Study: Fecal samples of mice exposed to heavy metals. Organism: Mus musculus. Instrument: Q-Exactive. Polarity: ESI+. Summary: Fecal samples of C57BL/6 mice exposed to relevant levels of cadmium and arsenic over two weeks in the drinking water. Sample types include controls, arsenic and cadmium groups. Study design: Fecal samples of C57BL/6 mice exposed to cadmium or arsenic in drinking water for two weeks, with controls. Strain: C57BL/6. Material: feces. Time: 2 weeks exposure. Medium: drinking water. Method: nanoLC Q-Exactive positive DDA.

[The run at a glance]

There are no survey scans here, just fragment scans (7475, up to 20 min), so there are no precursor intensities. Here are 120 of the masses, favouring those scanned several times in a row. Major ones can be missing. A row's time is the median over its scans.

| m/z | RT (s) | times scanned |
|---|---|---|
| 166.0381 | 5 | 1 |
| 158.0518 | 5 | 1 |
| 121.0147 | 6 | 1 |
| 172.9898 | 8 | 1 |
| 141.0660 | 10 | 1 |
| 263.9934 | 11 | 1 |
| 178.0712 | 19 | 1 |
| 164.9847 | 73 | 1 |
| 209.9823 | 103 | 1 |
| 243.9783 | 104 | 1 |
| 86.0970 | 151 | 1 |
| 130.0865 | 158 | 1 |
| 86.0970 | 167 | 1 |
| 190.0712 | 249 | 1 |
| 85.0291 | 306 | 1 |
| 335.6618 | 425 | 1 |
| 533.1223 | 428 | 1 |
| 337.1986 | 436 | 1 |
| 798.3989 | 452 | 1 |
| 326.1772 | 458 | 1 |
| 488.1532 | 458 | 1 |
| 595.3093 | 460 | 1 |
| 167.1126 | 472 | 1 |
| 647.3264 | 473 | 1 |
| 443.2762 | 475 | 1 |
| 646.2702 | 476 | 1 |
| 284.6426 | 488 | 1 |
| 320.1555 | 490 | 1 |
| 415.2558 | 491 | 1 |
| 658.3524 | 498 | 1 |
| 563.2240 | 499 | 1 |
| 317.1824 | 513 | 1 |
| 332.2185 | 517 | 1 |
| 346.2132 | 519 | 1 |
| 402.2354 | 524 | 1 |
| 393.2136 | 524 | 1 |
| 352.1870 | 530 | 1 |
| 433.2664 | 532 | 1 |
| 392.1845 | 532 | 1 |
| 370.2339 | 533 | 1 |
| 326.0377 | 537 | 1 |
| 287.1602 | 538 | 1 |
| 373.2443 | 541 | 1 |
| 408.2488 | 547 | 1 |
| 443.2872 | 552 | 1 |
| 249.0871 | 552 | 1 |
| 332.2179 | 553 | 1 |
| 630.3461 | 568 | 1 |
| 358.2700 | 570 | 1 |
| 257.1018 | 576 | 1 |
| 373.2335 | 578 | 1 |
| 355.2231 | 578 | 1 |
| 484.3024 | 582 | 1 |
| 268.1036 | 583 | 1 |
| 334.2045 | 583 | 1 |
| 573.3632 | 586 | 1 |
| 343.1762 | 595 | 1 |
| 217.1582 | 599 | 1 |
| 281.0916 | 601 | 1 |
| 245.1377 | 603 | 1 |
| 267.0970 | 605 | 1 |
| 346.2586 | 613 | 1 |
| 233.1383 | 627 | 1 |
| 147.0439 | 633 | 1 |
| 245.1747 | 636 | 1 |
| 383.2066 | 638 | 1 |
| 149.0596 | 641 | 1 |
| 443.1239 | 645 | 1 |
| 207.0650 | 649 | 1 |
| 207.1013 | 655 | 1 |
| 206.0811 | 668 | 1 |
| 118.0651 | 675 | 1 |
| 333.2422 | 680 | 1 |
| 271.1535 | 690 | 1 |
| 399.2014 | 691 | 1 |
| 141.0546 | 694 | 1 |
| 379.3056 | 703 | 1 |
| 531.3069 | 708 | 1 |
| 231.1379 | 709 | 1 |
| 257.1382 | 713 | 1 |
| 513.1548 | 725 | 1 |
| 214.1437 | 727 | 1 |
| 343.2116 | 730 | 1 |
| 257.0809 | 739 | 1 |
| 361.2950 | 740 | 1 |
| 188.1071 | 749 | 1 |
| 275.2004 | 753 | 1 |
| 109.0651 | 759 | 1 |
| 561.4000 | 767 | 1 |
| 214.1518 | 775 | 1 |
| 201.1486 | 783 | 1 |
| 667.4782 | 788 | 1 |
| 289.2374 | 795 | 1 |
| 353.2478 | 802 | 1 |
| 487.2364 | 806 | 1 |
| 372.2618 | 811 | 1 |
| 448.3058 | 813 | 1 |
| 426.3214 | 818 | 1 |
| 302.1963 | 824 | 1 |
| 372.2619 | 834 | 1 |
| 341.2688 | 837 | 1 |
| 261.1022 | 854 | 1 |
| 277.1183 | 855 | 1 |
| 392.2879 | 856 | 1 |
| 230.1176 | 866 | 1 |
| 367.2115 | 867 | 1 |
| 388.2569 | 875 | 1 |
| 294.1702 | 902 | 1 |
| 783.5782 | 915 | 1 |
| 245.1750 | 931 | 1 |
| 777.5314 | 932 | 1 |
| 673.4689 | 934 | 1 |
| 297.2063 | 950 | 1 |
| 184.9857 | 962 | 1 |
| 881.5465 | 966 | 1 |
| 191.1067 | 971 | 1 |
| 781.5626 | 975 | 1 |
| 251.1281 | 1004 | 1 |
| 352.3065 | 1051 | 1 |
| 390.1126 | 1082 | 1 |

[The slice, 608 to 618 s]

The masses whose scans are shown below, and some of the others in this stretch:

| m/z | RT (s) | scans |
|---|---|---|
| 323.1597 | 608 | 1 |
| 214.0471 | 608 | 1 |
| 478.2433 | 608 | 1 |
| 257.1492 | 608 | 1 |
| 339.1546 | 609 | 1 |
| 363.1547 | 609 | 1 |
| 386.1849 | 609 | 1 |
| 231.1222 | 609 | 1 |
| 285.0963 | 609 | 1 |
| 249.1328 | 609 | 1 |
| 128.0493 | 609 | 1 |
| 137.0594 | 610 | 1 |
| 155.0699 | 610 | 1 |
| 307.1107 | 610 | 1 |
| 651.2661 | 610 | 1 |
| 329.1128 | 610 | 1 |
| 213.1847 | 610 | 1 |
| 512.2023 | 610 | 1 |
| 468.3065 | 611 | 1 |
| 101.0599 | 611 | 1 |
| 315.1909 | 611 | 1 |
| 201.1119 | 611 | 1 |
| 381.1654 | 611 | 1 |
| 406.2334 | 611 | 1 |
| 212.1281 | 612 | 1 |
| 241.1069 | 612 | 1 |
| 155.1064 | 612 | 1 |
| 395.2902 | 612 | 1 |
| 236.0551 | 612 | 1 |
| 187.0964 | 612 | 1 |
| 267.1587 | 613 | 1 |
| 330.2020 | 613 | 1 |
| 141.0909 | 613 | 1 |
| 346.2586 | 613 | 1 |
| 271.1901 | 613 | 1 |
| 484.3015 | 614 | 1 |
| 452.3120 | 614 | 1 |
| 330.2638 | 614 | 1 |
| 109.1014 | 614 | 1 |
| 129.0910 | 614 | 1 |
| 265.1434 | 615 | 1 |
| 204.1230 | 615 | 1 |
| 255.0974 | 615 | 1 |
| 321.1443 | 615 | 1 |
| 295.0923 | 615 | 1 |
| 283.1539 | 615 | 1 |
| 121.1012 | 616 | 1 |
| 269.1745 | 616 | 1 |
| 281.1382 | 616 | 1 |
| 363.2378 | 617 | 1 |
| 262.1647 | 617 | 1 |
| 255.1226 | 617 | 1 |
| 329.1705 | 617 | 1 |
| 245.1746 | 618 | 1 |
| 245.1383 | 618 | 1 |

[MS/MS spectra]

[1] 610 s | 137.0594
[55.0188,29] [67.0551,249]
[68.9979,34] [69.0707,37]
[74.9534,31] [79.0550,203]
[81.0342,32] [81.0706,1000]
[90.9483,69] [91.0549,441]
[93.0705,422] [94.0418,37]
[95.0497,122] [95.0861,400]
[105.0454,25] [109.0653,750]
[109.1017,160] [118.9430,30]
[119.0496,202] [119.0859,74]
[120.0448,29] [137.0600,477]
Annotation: The ion is C8H9O2+.
Peaks: 67.0551: C5H7+; 79.0550: C6H7+; 81.0706: C6H9+; 91.0549: C7H7+; 93.0705: C7H9+; 95.0497: C6H7O+; 109.0653: C7H9O+; 119.0496: C8H7O+; 137.0600: C8H9O2+ (precursor)

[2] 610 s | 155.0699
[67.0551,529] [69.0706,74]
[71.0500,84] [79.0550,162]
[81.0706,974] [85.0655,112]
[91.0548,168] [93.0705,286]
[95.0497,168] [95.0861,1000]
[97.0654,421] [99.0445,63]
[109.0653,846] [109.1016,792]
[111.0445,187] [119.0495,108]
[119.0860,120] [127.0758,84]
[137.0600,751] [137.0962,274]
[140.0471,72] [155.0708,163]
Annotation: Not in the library, but it fragments like 2-(hydroxymethyl)benzoic acid (O=C(O)c1ccccc1CO) offset by +2.0157 = +H2. Likely C8H10O3, observed as [M+H]+. Probably two more hydrogens (a reduced form); the site is not known. The scaffold is a hypothesis.
Peaks: 67.0551: C5H7+; 69.0706: C5H9+; 71.0500: C4H7O+; 79.0550: C6H7+; 81.0706: C6H9+; 85.0655: C5H9O+; 91.0548: C7H7+; 93.0705: C7H9+; 95.0497: C6H7O+; 97.0654: C6H9O+; 99.0445: C5H7O2+; 109.0653: C7H9O+; 111.0445: C6H7O2+; 127.0758: C7H11O2+; 137.0600: C8H9O2+; 155.0708: C8H11O3+ (precursor)

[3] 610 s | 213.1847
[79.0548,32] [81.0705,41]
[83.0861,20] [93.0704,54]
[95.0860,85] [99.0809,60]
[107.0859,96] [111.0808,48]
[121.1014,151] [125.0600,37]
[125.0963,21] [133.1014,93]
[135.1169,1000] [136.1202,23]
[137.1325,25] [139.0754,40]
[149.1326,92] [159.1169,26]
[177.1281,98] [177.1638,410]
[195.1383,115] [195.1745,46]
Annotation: Likely formula C13H24O2 ([M+H]+, ion C13H25O2+).
Peaks: 81.0705: C6H9+; 93.0704: C7H9+; 95.0860: C7H11+; 99.0809: C6H11O+; 107.0859: C8H11+; 111.0808: C7H11O+; 133.1014: C10H13+; 135.1169: C10H15+; 149.1326: C11H17+; 177.1638: C13H21+; 195.1745: C13H23O+

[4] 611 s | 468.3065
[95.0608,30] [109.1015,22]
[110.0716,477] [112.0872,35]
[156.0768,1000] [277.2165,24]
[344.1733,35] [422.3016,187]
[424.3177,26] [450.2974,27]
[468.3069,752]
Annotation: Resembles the [M+H]+ spectrum of *NC(Cc1cnc[nH]1)C(=O)O with * = one 13:1 alkyl chain (m/z 336.2646); the precursor differs by +C5H8O4. Ion C24H42N3O6+, neutral C24H41N3O6. The formula is firmer than the structure.
Peaks: 95.0608: C5H7N2+; 110.0716: C5H8N3+; 112.0872: C5H10N3+; 156.0768: C6H10N3O2+; 422.3016: C23H40N3O4+; 424.3177: C23H42N3O4+; 468.3069: C24H42N3O6+ (precursor)

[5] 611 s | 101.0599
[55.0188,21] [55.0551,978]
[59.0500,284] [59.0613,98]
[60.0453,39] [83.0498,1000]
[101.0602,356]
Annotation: Likely formula C5H8O2 ([M+H]+, ion C5H9O2+). Class: Lactones.
Peaks: 55.0551: C4H7+; 59.0500: C3H7O+; 83.0498: C5H7O+; 101.0602: C5H9O2+ (precursor)
Structure candidates for C5H8O2 [M+H]+, most likely first: Gamma-Valerolactone, CC1CCC(=O)O1, p=27%; 4-ethyloxetan-2-one, CCC1CC(=O)O1, p=4%; 5-valerolactone, O=C1CCCCO1, p=4%; pent-2-enoic acid, CCC=CC(=O)O, p=4%; not listed, p=61%

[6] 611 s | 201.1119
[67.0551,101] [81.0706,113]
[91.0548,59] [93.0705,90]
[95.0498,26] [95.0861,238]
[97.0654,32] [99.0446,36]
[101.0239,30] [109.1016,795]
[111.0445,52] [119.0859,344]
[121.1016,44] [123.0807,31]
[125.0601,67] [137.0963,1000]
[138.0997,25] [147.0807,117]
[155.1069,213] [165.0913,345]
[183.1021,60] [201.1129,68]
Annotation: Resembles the [M+H]+ spectrum of Azelaic acid (O=C(O)CCCCCCCC(=O)O, m/z 189.1121); the precursor differs by +C. So [M+H]+ of C10H16O4. The formula is firmer than the structure.
Peaks: 67.0551: C5H7+; 81.0706: C6H9+; 91.0548: C7H7+; 93.0705: C7H9+; 95.0498: C6H7O+; 95.0861: C7H11+; 97.0654: C6H9O+; 99.0446: C5H7O2+; 109.1016: C8H13+; 119.0859: C9H11+; 121.1016: C9H13+; 123.0807: C8H11O+; 137.0963: C9H13O+; 147.0807: C10H11O+; 155.1069: C9H15O2+; 165.0913: C10H13O2+; 183.1021: C10H15O3+; 201.1129: C10H17O4+ (precursor)

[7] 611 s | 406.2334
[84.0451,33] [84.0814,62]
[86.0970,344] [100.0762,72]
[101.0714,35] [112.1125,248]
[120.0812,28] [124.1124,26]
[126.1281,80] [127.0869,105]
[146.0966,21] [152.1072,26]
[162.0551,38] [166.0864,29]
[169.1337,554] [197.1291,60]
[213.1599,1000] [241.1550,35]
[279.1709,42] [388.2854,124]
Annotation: Likely formula C21H31N3O5 ([M+H]+, ion C21H32N3O5+).
Peaks: 84.0814: C5H10N+; 86.0970: C5H12N+; 100.0762: C5H10NO+; 112.1125: C7H14N+; 126.1281: C8H16N+; 127.0869: C6H11N2O+; 169.1337: C9H17N2O+; 197.1291: C10H17N2O2+; 213.1599: C11H21N2O2+; 279.1709: C15H23N2O3+

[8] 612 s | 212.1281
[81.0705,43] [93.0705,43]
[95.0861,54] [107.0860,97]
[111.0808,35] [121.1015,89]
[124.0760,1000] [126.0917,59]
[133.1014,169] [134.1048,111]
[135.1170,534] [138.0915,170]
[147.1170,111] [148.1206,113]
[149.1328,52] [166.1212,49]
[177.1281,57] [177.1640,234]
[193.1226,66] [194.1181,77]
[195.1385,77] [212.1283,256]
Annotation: Ion formula probably C11H18NO3+.
Peaks: 81.0705: C6H9+; 93.0705: C7H9+; 95.0861: C7H11+; 107.0860: C8H11+; 121.1015: C9H13+; 124.0760: C7H10NO+; 126.0917: C7H12NO+; 133.1014: C10H13+; 135.1170: C10H15+; 138.0915: C8H12NO+; 194.1181: C11H16NO2+; 212.1283: C11H18NO3+ (precursor)

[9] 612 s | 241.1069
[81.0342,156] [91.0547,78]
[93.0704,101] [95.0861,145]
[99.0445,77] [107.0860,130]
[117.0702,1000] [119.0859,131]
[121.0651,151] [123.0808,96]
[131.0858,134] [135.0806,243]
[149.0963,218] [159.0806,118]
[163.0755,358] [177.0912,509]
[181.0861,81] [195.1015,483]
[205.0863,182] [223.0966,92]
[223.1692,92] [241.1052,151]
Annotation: Likely formula C12H16O5 ([M+H]+, ion C12H17O5+).
Peaks: 81.0342: C5H5O+; 91.0547: C7H7+; 93.0704: C7H9+; 95.0861: C7H11+; 99.0445: C5H7O2+; 107.0860: C8H11+; 117.0702: C9H9+; 119.0859: C9H11+; 121.0651: C8H9O+; 123.0808: C8H11O+; 131.0858: C10H11+; 135.0806: C9H11O+; 149.0963: C10H13O+; 159.0806: C11H11O+; 163.0755: C10H11O2+; 177.0912: C11H13O2+; 181.0861: C10H13O3+; 195.1015: C11H15O3+; 205.0863: C12H13O3+; 223.0966: C12H15O4+; 241.1052: C12H17O5+ (precursor)

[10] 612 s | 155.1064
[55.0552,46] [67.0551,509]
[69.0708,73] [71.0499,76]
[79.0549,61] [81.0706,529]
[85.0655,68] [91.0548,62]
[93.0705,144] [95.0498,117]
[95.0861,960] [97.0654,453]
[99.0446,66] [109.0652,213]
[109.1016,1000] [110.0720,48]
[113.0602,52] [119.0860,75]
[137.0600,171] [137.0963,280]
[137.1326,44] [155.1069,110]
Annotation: The ion is C9H15O2+.
Peaks: 55.0552: C4H7+; 67.0551: C5H7+; 69.0708: C5H9+; 71.0499: C4H7O+; 79.0549: C6H7+; 81.0706: C6H9+; 85.0655: C5H9O+; 91.0548: C7H7+; 93.0705: C7H9+; 95.0498: C6H7O+; 95.0861: C7H11+; 97.0654: C6H9O+; 99.0446: C5H7O2+; 109.0652: C7H9O+; 109.1016: C8H13+; 113.0602: C6H9O2+; 119.0860: C9H11+; 137.0963: C9H13O+; 155.1069: C9H15O2+ (precursor)

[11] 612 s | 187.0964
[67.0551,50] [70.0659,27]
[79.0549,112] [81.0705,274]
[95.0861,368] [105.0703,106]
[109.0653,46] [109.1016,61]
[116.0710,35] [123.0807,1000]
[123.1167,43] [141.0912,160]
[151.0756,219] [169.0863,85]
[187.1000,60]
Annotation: The ion is C9H15O4+.
Peaks: 67.0551: C5H7+; 79.0549: C6H7+; 81.0705: C6H9+; 95.0861: C7H11+; 105.0703: C8H9+; 109.0653: C7H9O+; 109.1016: C8H13+; 123.0807: C8H11O+; 141.0912: C8H13O2+; 151.0756: C9H11O2+; 169.0863: C9H13O3+

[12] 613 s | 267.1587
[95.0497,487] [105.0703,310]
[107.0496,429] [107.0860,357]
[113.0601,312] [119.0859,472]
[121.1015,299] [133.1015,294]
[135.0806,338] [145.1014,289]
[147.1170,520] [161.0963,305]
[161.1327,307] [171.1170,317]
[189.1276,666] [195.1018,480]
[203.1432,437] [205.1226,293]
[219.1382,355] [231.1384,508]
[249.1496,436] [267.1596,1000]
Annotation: The ion is C15H23O4+.
Peaks: 95.0497: C6H7O+; 105.0703: C8H9+; 107.0496: C7H7O+; 107.0860: C8H11+; 113.0601: C6H9O2+; 119.0859: C9H11+; 121.1015: C9H13+; 133.1015: C10H13+; 135.0806: C9H11O+; 145.1014: C11H13+; 147.1170: C11H15+; 161.0963: C11H13O+; 161.1327: C12H17+; 171.1170: C13H15+; 189.1276: C13H17O+; 195.1018: C11H15O3+; 203.1432: C14H19O+; 205.1226: C13H17O2+; 219.1382: C14H19O2+; 231.1384: C15H19O2+; 249.1496: C15H21O3+; 267.1596: C15H23O4+ (precursor)

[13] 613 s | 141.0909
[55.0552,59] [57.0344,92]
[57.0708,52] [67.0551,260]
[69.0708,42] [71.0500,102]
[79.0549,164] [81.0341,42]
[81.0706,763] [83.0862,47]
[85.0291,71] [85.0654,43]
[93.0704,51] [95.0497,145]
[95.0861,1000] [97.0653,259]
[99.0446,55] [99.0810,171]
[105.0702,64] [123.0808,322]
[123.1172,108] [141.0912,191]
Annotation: The ion is C8H13O2+.
Peaks: 55.0552: C4H7+; 57.0344: C3H5O+; 57.0708: C4H9+; 67.0551: C5H7+; 69.0708: C5H9+; 71.0500: C4H7O+; 79.0549: C6H7+; 81.0341: C5H5O+; 81.0706: C6H9+; 83.0862: C6H11+; 85.0291: C4H5O2+; 85.0654: C5H9O+; 93.0704: C7H9+; 95.0497: C6H7O+; 95.0861: C7H11+; 97.0653: C6H9O+; 99.0446: C5H7O2+; 99.0810: C6H11O+; 105.0702: C8H9+; 123.0808: C8H11O+; 141.0912: C8H13O2+ (precursor)

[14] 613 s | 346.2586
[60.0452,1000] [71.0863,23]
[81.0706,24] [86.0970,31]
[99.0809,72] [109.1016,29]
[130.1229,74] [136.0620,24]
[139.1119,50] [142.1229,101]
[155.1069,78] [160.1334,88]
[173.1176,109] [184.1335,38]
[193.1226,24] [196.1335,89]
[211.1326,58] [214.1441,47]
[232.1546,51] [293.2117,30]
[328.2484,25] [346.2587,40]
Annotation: Ion C18H36NO5+; neutral C18H35NO5, RDBE 2; structure open.
Peaks: 60.0452: C2H6NO+; 99.0809: C6H11O+; 130.1229: C7H16NO+; 139.1119: C9H15O+; 142.1229: C8H16NO+; 155.1069: C9H15O2+; 160.1334: C8H18NO2+; 173.1176: C9H17O3+; 214.1441: C11H20NO3+; 232.1546: C11H22NO4+; 346.2587: C18H36NO5+ (precursor)

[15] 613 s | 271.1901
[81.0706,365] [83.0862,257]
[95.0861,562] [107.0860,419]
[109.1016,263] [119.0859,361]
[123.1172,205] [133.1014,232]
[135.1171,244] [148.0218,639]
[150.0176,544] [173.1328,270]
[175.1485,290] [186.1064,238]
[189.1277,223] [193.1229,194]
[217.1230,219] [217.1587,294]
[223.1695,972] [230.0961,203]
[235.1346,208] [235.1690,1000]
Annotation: Likely formula C15H26O4 ([M+H]+, ion C15H27O4+).
Peaks: 81.0706: C6H9+; 83.0862: C6H11+; 95.0861: C7H11+; 107.0860: C8H11+; 109.1016: C8H13+; 119.0859: C9H11+; 123.1172: C9H15+; 133.1014: C10H13+; 135.1171: C10H15+; 173.1328: C13H17+; 175.1485: C13H19+; 189.1277: C13H17O+; 193.1229: C12H17O2+; 217.1587: C15H21O+; 223.1695: C14H23O2+; 235.1690: C15H23O2+

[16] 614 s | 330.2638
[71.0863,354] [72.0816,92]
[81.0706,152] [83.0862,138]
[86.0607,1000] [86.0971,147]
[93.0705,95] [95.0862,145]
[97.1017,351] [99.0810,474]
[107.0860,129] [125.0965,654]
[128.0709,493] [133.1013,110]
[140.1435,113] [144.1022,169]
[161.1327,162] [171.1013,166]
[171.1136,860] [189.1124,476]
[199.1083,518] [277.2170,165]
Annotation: Likely formula C18H35NO4 ([M+H]+, ion C18H36NO4+).
Peaks: 71.0863: C5H11+; 72.0816: C4H10N+; 81.0706: C6H9+; 83.0862: C6H11+; 86.0607: C4H8NO+; 86.0971: C5H12N+; 93.0705: C7H9+; 95.0862: C7H11+; 97.1017: C7H13+; 99.0810: C6H11O+; 107.0860: C8H11+; 125.0965: C8H13O+; 128.0709: C6H10NO2+; 133.1013: C10H13+; 140.1435: C9H18N+; 144.1022: C7H14NO2+; 161.1327: C12H17+; 171.1013: C9H15O3+; 189.1124: C9H17O4+; 277.2170: C18H29O2+
Structure candidates for C18H32O4 [M+NH4]+, most likely first: 9-[(Z)-non-2-enoxy]-9-oxononanoic acid, CCCCCCC=CCOC(=O)CCCCCCCC(=O)O, p=6%; not listed, p=94%

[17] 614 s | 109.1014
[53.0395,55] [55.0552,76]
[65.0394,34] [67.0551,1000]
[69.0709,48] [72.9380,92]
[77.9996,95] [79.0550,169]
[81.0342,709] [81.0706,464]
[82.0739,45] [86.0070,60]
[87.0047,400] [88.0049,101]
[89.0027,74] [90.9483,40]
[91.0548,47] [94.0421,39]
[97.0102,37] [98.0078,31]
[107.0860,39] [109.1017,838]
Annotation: The ion is C8H13+.
Peaks: 53.0395: C4H5+; 55.0552: C4H7+; 67.0551: C5H7+; 69.0709: C5H9+; 79.0550: C6H7+; 81.0706: C6H9+; 109.1017: C8H13+ (precursor)

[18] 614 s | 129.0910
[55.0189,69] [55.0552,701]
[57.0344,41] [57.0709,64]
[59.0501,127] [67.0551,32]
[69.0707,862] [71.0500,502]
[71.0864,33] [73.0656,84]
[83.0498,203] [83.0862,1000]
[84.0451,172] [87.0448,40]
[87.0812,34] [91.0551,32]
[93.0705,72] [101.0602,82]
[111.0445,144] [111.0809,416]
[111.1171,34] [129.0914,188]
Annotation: Likely formula C7H12O2 ([M+H]+, ion C7H13O2+).
Peaks: 55.0189: C3H3O+; 55.0552: C4H7+; 57.0344: C3H5O+; 57.0709: C4H9+; 59.0501: C3H7O+; 69.0707: C5H9+; 71.0500: C4H7O+; 73.0656: C4H9O+; 83.0498: C5H7O+; 83.0862: C6H11+; 87.0448: C4H7O2+; 93.0705: C7H9+; 101.0602: C5H9O2+; 111.0809: C7H11O+; 129.0914: C7H13O2+ (precursor)

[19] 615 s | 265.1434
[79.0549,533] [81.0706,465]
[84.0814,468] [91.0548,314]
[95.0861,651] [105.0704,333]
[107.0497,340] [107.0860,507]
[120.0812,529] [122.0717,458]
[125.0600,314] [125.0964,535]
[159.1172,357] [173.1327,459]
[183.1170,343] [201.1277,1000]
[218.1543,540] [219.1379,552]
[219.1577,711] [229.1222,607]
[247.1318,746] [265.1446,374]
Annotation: Neutral losses: 2 H2O to 229.1222, CH2O2 to 219.1379, CH2O2 + H2O to 201.1277. By mass alone: 173.1327 C13H17+, 159.1172 C12H15+, 122.0717 C6H8N3+, 120.0812 C8H10N+, 107.0860 C8H11+, 107.0497 C7H7O+, 105.0704 C8H9+, 95.0861 C7H11+, 91.0548 C7H7+, 84.0814 C5H10N+, 81.0706 C6H9+, 79.0549 C6H7+.

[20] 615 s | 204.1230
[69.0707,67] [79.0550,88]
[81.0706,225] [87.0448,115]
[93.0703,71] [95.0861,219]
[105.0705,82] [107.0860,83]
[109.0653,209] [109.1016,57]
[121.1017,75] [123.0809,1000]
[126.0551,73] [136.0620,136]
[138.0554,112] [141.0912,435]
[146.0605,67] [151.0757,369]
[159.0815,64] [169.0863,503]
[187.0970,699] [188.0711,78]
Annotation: The ion is C9H18NO4+.
Peaks: 69.0707: C5H9+; 79.0550: C6H7+; 81.0706: C6H9+; 87.0448: C4H7O2+; 93.0703: C7H9+; 95.0861: C7H11+; 105.0705: C8H9+; 107.0860: C8H11+; 109.0653: C7H9O+; 109.1016: C8H13+; 123.0809: C8H11O+; 141.0912: C8H13O2+; 151.0757: C9H11O2+; 169.0863: C9H13O3+; 187.0970: C9H15O4+

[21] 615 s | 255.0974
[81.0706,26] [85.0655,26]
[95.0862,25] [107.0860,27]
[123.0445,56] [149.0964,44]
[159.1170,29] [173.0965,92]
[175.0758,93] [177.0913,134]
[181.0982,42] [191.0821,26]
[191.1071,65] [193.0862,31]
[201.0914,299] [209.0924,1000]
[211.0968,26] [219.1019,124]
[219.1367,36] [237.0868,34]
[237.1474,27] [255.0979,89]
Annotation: Ion formula probably C11H15N2O5+.
Peaks: 123.0445: C7H7O2+; 149.0964: C10H13O+; 181.0982: C9H13N2O2+; 209.0924: C10H13N2O3+; 255.0979: C11H15N2O5+ (precursor)

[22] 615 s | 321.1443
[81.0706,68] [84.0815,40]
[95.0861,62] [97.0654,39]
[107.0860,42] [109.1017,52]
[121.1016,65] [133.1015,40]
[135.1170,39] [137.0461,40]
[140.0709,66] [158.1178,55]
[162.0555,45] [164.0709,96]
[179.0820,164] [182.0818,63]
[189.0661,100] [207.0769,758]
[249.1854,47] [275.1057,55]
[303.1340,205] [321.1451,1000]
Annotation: Likely formula C16H20N2O5 ([M+H]+, ion C16H21N2O5+).
Peaks: 81.0706: C6H9+; 84.0815: C5H10N+; 95.0861: C7H11+; 97.0654: C6H9O+; 107.0860: C8H11+; 109.1017: C8H13+; 121.1016: C9H13+; 133.1015: C10H13+; 135.1170: C10H15+; 140.0709: C7H10NO2+; 158.1178: C8H16NO2+; 162.0555: C9H8NO2+; 164.0709: C9H10NO2+; 179.0820: C9H11N2O2+; 182.0818: C9H12NO3+; 189.0661: C10H9N2O2+; 207.0769: C10H11N2O3+; 303.1340: C16H19N2O4+; 321.1451: C16H21N2O5+ (precursor)

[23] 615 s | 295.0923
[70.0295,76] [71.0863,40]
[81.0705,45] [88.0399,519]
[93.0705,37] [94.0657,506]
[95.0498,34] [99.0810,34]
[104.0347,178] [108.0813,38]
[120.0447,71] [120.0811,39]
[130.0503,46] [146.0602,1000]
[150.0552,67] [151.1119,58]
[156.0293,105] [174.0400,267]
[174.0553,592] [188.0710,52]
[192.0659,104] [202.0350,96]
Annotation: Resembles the [M+H]+ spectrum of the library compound (CC(=O)NC(CC(=O)c1ccccc1N)C(=O)O, m/z 251.1026); the precursor differs by +CO2. Likely C13H14N2O6, observed as [M+H]+. Reads as a carboxyl group added. The formula is firmer than the structure.
Peaks: 70.0295: C3H4NO+; 81.0705: C6H9+; 88.0399: C3H6NO2+; 93.0705: C7H9+; 94.0657: C6H8N+; 95.0498: C6H7O+; 104.0347: C3H6NO3+; 120.0447: C7H6NO+; 130.0503: C5H8NO3+; 146.0602: C9H8NO+; 150.0552: C8H8NO2+; 174.0400: C6H8NO5+; 174.0553: C10H8NO2+; 192.0659: C10H10NO3+; 202.0350: C7H8NO6+

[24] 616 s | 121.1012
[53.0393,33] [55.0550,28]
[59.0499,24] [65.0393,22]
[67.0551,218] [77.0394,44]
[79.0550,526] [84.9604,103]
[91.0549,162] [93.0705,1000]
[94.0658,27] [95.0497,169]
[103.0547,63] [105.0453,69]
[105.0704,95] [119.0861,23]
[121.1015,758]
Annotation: The ion is C9H13+.
Peaks: 67.0551: C5H7+; 77.0394: C6H5+; 79.0550: C6H7+; 91.0549: C7H7+; 93.0705: C7H9+; 105.0704: C8H9+; 121.1015: C9H13+ (precursor)
Structure candidates for C9H14O [M+H-H2O]+, most likely first: 2-methylocta-3,5,7-trien-2-ol, C=CC=CC=CC(C)(C)O, p=13%; nona-3,5,7-trien-2-ol, CC=CC=CC=CC(C)O, p=9%; 2,6-dimethylhept-5-en-3-yn-2-ol, CC(C)=CC#CC(C)(C)O, p=4%; not listed, p=74%

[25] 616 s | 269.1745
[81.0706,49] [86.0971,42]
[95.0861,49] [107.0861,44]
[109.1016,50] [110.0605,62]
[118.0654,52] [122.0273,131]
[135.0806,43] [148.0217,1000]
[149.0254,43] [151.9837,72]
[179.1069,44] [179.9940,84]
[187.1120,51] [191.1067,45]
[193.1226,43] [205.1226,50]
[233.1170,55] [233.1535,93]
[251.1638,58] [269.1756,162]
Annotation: The ion is C15H25O4+. This scan alone may not settle the call. Much of the strong signal is not assigned to this ion.

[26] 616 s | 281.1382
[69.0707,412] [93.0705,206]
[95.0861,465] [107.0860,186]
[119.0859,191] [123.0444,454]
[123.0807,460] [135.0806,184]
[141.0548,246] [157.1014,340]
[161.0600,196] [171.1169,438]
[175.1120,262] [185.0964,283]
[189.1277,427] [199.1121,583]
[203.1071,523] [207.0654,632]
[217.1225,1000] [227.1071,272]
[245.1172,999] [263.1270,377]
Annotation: Neutral losses: 2 H2O to 245.1172, 3 H2O to 227.1071, CH2O2 + H2O to 217.1225, C6H10O5 to 119.0859. By mass alone: 171.1169 C13H15+, 157.1014 C12H13+, 123.0444 C7H7O2+, 119.0859 C9H11+, 107.0860 C8H11+, 95.0861 C7H11+, 93.0705 C7H9+, 69.0707 C5H9+.

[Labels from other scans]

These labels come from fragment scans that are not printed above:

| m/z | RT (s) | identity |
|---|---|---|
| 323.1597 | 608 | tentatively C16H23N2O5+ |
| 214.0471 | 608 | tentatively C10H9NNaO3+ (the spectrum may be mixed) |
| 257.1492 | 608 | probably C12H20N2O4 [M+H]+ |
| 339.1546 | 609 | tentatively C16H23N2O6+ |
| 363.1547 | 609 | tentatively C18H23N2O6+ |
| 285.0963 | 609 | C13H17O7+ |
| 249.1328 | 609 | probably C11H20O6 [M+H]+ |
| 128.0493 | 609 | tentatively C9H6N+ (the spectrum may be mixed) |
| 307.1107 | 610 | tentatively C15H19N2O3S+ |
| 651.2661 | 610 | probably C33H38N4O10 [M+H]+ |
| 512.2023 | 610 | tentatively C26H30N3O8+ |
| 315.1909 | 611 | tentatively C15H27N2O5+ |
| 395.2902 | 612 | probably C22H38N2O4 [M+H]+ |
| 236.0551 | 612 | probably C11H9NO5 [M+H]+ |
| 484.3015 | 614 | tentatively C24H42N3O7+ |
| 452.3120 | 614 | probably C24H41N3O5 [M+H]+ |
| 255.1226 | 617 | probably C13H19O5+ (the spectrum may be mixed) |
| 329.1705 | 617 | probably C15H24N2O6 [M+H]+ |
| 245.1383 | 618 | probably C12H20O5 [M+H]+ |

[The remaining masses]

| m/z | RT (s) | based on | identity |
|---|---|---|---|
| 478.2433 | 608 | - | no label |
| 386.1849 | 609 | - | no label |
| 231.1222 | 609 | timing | probably [M+H-H2O]+ of the molecule that gives 249.1328 (C11H20O6) |
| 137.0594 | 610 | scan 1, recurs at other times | C8H9O2+ (perhaps background, or a peak's tail) |
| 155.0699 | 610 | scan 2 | probably C8H10O3 [M+H]+ |
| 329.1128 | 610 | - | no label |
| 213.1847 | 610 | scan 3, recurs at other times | probably C13H24O2 [M+H]+ (perhaps background, or a peak's tail) |
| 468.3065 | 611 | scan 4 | probably C24H41N3O6 [M+H]+ |
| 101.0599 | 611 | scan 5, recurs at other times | probably C5H8O2 [M+H]+ (perhaps background, or a peak's tail) |
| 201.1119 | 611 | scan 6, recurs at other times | probably C10H16O4 [M+H]+ (perhaps background, or a peak's tail) |
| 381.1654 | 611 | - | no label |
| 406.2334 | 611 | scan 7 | probably C21H31N3O5 [M+H]+ |
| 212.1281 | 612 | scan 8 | tentatively C11H18NO3+ |
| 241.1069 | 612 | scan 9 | probably C12H16O5 [M+H]+ |
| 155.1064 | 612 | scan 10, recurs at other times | C9H15O2+ (perhaps background, or a peak's tail) |
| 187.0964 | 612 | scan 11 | C9H15O4+ |
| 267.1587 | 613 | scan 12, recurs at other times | C15H23O4+ (perhaps background, or a peak's tail) |
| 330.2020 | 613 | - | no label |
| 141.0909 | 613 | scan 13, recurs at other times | C8H13O2+ (perhaps background, or a peak's tail) |
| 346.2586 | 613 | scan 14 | C18H36NO5+ |
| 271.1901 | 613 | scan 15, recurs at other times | probably C15H26O4 [M+H]+ (perhaps background, or a peak's tail) |
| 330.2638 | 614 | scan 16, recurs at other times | probably C18H35NO4 [M+H]+ (perhaps background, or a peak's tail) |
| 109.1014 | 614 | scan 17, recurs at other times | C8H13+ (perhaps background, or a peak's tail) |
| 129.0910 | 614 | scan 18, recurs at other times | probably C7H12O2 [M+H]+ (perhaps background, or a peak's tail) |
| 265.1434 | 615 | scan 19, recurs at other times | no label (perhaps background, or a peak's tail) |
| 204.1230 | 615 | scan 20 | C9H18NO4+ |
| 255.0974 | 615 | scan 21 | tentatively C11H15N2O5+ |
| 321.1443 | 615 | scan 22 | probably C16H20N2O5 [M+H]+ |
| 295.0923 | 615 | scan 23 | probably C13H14N2O6 [M+H]+ |
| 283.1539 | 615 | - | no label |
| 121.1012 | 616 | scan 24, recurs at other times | C9H13+ (perhaps background, or a peak's tail) |
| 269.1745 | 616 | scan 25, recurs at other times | probably C15H25O4+ (the spectrum may be mixed) (perhaps background, or a peak's tail) |
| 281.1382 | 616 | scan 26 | no label |
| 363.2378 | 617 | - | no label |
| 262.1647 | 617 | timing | probably [M+NH4]+ of the molecule that gives 245.1383 (C12H20O5) |
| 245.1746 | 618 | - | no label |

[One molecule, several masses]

- At 609 s, 2 masses probably come from one molecule, C11H20O6: 249.1328 [M+H]+ and 231.1222 [M+H-H2O]+.
- At 618 s, 2 masses probably come from one molecule, C12H20O5: 245.1383 [M+H]+ and 262.1647 [M+NH4]+.